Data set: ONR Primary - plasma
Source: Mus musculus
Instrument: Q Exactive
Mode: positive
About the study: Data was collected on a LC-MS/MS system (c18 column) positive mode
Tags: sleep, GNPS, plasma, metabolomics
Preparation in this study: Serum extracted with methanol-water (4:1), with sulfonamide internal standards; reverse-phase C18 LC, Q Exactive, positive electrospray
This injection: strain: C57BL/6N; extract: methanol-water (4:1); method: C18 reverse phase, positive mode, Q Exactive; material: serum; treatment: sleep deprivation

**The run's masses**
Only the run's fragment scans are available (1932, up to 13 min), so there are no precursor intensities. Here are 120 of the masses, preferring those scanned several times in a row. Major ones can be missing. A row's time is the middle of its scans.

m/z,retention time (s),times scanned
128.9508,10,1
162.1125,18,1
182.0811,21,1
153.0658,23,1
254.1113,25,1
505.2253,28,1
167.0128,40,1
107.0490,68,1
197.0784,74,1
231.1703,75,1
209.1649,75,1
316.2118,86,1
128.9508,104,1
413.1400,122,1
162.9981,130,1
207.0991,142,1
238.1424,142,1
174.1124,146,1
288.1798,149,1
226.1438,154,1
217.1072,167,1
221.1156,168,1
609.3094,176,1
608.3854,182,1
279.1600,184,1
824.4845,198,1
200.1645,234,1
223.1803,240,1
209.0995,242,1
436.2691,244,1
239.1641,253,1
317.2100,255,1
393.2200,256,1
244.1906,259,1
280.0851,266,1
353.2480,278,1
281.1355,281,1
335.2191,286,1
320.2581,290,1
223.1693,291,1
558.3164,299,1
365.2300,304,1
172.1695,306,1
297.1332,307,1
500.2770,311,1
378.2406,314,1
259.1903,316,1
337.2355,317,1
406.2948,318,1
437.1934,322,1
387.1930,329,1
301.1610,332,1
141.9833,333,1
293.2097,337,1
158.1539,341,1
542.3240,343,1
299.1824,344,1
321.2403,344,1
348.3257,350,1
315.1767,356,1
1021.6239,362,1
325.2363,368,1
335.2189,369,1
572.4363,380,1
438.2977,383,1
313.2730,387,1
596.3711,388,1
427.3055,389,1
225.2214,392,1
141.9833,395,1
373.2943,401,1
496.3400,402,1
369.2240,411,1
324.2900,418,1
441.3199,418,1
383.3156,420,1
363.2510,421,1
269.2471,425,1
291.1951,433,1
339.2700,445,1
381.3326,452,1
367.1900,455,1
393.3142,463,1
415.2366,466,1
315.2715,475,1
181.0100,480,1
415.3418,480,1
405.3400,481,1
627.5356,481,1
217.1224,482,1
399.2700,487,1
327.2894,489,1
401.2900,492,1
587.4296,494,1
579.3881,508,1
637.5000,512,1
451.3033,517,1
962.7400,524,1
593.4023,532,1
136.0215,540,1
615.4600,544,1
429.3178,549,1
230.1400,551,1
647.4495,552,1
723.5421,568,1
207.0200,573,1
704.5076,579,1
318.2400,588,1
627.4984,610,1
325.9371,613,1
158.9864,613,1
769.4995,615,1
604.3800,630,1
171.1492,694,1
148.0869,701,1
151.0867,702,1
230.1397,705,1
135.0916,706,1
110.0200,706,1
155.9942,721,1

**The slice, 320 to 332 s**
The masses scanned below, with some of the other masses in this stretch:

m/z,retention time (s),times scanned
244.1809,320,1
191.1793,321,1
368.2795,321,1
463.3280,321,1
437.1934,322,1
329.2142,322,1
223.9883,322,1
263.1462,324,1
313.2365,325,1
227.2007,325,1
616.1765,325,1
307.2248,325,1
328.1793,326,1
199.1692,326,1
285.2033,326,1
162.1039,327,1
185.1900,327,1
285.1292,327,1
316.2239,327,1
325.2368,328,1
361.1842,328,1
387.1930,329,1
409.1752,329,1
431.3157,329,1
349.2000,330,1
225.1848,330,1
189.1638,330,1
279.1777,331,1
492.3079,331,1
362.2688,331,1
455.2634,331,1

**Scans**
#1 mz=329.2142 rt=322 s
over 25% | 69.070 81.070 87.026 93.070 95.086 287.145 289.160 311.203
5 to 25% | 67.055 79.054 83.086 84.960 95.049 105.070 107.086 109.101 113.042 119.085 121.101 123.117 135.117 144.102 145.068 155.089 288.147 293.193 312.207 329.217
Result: Precursor loses H2O to 311.203, 2 H2O to 293.193. Low-mass fragments fit 144.102 C7H14NO2+, 135.117 C10H15+, 123.117 C9H15+, 121.101 C9H13+, 119.085 C9H11+, 109.101 C8H13+, 107.086 C8H11+, 105.070 C8H9+, 95.086 C7H11+, 95.049 C6H7O+, 93.070 C7H9+, 83.086 C6H11+, 81.070 C6H9+, 79.054 C6H7+, 69.070 C5H9+, 67.055 C5H7+.

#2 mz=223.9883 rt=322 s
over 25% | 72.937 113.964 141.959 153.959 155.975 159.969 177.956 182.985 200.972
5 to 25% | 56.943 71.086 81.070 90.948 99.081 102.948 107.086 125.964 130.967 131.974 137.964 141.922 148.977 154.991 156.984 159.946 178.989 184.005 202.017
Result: Likely inorganic or metal-containing ion.

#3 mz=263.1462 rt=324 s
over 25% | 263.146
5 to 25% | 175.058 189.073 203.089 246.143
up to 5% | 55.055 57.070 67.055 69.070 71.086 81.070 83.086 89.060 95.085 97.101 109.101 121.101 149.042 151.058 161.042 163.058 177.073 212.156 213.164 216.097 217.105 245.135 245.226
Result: Tentative composition C8H19N6O4+. The call may need more than this one scan.
Peak assignments:
  263.146 precursor
  245.135 C8H17N6O3+ (loss of H2O)
  217.105 C6H13N6O3+ (loss of C2H6O)
  216.097 C6H12N6O3+•
  89.060 C4H9O2+ (loss of C4H10N6O2)
  57.070 C4H9+
  55.055 C4H7+

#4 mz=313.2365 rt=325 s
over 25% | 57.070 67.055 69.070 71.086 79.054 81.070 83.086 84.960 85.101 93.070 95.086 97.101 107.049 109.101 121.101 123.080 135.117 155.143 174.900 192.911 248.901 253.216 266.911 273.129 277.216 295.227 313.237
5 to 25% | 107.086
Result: Ion formula C18H33O4+; adduct and structure open.
Peak assignments:
  313.237 precursor
  295.227 C18H31O3+ (loss of H2O)
  277.216 C18H29O2+ (loss of 2 H2O)
  253.216 C16H29O2+ (loss of C2H4O2)
  155.143 C10H19O+ (loss of C8H14O3)
  135.117 C10H15+ (loss of C8H18O4)
  123.080 C8H11O+ (loss of C10H22O3)
  121.101 C9H13+ (loss of C9H20O4)
  109.101 C8H13+
  107.086 C8H11+
  107.049 C7H7O+
  97.101 C7H13+
  95.086 C7H11+
  93.070 C7H9+
  85.101 C6H13+
  83.086 C6H11+
  81.070 C6H9+
  79.054 C6H7+
  71.086 C5H11+
  69.070 C5H9+
  67.055 C5H7+
  57.070 C4H9+

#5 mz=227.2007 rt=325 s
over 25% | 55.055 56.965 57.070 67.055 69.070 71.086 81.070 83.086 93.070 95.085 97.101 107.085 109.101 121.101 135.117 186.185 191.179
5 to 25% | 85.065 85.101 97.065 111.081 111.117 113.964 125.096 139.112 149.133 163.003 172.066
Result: Ion formula C14H27O2+; adduct and structure open.
Peak assignments:
  191.179 C14H23+ (loss of 2 H2O)
  149.133 C11H17+
  139.112 C9H15O+ (loss of C5H12O)
  125.096 C8H13O+ (loss of C6H14O)
  121.101 C9H13+
  111.117 C8H15+ (loss of C6H12O2)
  111.081 C7H11O+ (loss of C7H16O)
  109.101 C8H13+ (loss of C6H14O2)
  107.085 C8H11+
  97.101 C7H13+ (loss of C7H14O2)
  97.065 C6H9O+ (loss of C8H18O)
  95.085 C7H11+ (loss of C7H16O2)
  93.070 C7H9+
  85.101 C6H13+ (loss of C8H14O2)
  85.065 C5H9O+ (loss of C9H18O)
  83.086 C6H11+ (loss of C8H16O2)
  81.070 C6H9+ (loss of C8H18O2)
  71.086 C5H11+ (loss of C9H16O2)
  69.070 C5H9+ (loss of C9H18O2)
  67.055 C5H7+ (loss of C9H20O2)
  57.070 C4H9+ (loss of C10H18O2)
  55.055 C4H7+ (loss of C10H20O2)

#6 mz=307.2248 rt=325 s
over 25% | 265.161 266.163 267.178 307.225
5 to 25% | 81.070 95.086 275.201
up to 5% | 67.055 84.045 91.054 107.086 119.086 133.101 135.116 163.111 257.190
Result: Tentative composition C17H32NaO3+. This scan alone may not settle the call.

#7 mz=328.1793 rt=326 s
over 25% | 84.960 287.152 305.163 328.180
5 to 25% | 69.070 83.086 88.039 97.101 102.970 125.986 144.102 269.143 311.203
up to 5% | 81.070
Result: Low-mass fragments fit 144.102 C7H14NO2+, 97.101 C7H13+, 88.039 C3H6NO2+, 83.086 C6H11+, 69.070 C5H9+.

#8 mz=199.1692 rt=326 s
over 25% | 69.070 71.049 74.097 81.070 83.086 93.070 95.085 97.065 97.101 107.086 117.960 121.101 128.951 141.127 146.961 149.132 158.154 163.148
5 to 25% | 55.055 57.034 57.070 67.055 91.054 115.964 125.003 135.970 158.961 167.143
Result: Ion formula C12H23O2+; adduct and structure open.
Peak assignments:
  167.143 C11H19O+ (loss of CH4O)
  163.148 C12H19+ (loss of 2 H2O)
  149.132 C11H17+
  141.127 C9H17O+ (loss of C3H6O)
  121.101 C9H13+
  107.086 C8H11+
  97.101 C7H13+ (loss of C5H10O2)
  97.065 C6H9O+ (loss of C6H14O)
  95.085 C7H11+ (loss of C5H12O2)
  93.070 C7H9+
  91.054 C7H7+
  83.086 C6H11+ (loss of C6H12O2)
  81.070 C6H9+ (loss of C6H14O2)
  71.049 C4H7O+ (loss of C8H16O)
  69.070 C5H9+ (loss of C7H14O2)
  67.055 C5H7+ (loss of C7H16O2)
  57.070 C4H9+ (loss of C8H14O2)
  57.034 C3H5O+ (loss of C9H18O)
  55.055 C4H7+ (loss of C8H16O2)

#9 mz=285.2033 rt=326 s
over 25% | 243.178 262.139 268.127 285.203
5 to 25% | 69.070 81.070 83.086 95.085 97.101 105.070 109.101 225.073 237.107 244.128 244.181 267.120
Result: Ion formula C14H30NaO4+; adduct and structure open. Another ion of the same compound would help confirm this.

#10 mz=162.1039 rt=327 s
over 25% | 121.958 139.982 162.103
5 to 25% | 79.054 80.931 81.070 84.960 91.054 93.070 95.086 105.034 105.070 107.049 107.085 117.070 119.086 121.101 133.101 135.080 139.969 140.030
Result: Low-mass fragments fit 135.080 C9H11O+, 133.101 C10H13+, 121.101 C9H13+, 119.086 C9H11+, 117.070 C9H9+, 107.085 C8H11+, 107.049 C7H7O+, 105.070 C8H9+, 95.086 C7H11+, 93.070 C7H9+, 91.054 C7H7+, 81.070 C6H9+, 79.054 C6H7+.

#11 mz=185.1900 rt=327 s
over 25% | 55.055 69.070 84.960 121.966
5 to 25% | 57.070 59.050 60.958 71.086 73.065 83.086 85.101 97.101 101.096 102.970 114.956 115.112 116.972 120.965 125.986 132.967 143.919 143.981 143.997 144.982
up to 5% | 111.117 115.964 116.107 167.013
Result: Tentative composition C12H25O+. Much of the strong signal is not assigned to this ion.

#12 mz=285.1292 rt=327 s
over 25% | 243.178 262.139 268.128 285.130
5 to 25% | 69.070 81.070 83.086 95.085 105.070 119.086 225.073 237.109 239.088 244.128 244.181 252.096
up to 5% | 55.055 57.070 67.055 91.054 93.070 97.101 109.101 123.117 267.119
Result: Low-mass fragments fit 123.117 C9H15+, 119.086 C9H11+, 109.101 C8H13+, 105.070 C8H9+, 95.085 C7H11+, 93.070 C7H9+, 91.054 C7H7+, 83.086 C6H11+, 81.070 C6H9+, 69.070 C5H9+, 67.055 C5H7+, 57.070 C4H9+.

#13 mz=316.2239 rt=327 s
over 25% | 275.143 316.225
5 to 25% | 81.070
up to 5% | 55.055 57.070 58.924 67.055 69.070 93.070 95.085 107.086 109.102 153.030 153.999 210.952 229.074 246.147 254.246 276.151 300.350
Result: Low-mass fragments fit 109.102 C8H13+, 107.086 C8H11+, 95.085 C7H11+, 93.070 C7H9+, 81.070 C6H9+, 69.070 C5H9+, 67.055 C5H7+, 57.070 C4H9+, 55.055 C4H7+.

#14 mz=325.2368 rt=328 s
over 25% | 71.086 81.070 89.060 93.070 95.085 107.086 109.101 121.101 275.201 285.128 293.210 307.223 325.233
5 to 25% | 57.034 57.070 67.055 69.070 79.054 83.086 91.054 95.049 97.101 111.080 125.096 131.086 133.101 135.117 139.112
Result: Ion C19H33O4+, likely [M+H]+ of C19H32O4; structure open.
Peak assignments:
  275.201 C18H27O2+
  139.112 C9H15O+ (loss of C10H18O3)
  135.117 C10H15+ (loss of C9H18O4)
  133.101 C10H13+ (loss of C9H20O4)
  131.086 C10H11+
  125.096 C8H13O+
  121.101 C9H13+
  111.080 C7H11O+
  109.101 C8H13+
  107.086 C8H11+
  97.101 C7H13+
  95.085 C7H11+
  95.049 C6H7O+
  93.070 C7H9+
  91.054 C7H7+
  83.086 C6H11+
  81.070 C6H9+
  79.054 C6H7+
  71.086 C5H11+
  69.070 C5H9+
  67.055 C5H7+
  57.070 C4H9+
  57.034 C3H5O+

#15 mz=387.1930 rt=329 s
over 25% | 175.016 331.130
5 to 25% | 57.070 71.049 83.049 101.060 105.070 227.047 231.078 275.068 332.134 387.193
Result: Tentative composition C21H27N2O5+.

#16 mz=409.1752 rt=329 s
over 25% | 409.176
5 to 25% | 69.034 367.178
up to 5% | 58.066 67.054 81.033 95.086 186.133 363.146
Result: Tentative composition C21H26N2NaO5+. Another ion of the same compound would help confirm this.
Peak assignments:
  409.176 precursor
  95.086 C7H11+
  81.033 C5H5O+
  69.034 C4H5O+
  67.054 C5H7+
  58.066 C3H8N+

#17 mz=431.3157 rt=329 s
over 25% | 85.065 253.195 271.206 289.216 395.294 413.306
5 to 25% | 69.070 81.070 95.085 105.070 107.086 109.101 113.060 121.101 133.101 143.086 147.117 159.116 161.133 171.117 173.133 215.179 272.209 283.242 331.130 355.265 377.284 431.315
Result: Ion formula C27H43O4+; adduct and structure open. Likely class: Steroids and steroid derivatives.
Peak assignments:
  431.315 precursor
  413.306 C27H41O3+ (loss of H2O)
  395.294 C27H39O2+ (loss of 2 H2O)
  377.284 C27H37O+ (loss of 3 H2O)
  289.216 C19H29O2+ (loss of C8H14O2)
  283.242 C21H31+ (loss of C6H12O4)
  271.206 C19H27O+ (loss of C8H16O3)
  253.195 C19H25+ (loss of C8H18O4)
  215.179 C16H23+
  173.133 C13H17+
  171.117 C13H15+
  161.133 C12H17+
  159.116 C12H15+
  147.117 C11H15+
  143.086 C11H11+
  133.101 C10H13+
  121.101 C9H13+
  113.060 C6H9O2+
  109.101 C8H13+
  107.086 C8H11+
  105.070 C8H9+
  95.085 C7H11+
  85.065 C5H9O+
  81.070 C6H9+
  69.070 C5H9+

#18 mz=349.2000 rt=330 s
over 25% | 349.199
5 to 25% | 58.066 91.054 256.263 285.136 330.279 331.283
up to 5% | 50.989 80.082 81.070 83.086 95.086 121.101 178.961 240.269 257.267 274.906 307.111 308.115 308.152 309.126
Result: Low-mass fragments fit 121.101 C9H13+, 95.086 C7H11+, 91.054 C7H7+, 83.086 C6H11+, 81.070 C6H9+, 58.066 C3H8N+. Often a marker: 91.054 (benzyl or tropylium); isomers are possible.

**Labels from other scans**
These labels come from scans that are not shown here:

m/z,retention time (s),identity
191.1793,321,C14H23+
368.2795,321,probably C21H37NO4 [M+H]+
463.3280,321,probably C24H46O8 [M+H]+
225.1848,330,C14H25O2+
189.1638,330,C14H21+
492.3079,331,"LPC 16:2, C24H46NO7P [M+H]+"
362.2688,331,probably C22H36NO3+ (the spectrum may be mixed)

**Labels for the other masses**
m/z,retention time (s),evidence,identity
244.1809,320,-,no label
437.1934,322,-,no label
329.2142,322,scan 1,no label
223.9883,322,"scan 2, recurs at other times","probably an inorganic or metal-containing ion (perhaps background, or a peak's tail)"
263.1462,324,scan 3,tentatively C8H19N6O4+
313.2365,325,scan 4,C18H33O4+
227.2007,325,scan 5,C14H27O2+
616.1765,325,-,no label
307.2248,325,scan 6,tentatively C17H32NaO3+
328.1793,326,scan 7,no label
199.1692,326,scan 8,C12H23O2+
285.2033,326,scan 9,probably C14H30NaO4+
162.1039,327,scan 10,no label
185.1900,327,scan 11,tentatively C12H25O+ (the spectrum may be mixed)
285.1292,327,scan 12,no label
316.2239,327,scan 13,no label
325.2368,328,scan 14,probably C19H32O4 [M+H]+
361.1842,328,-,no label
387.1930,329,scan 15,tentatively C21H27N2O5+
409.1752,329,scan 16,tentatively C21H26N2NaO5+
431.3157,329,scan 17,C27H43O4+
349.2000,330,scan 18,no label
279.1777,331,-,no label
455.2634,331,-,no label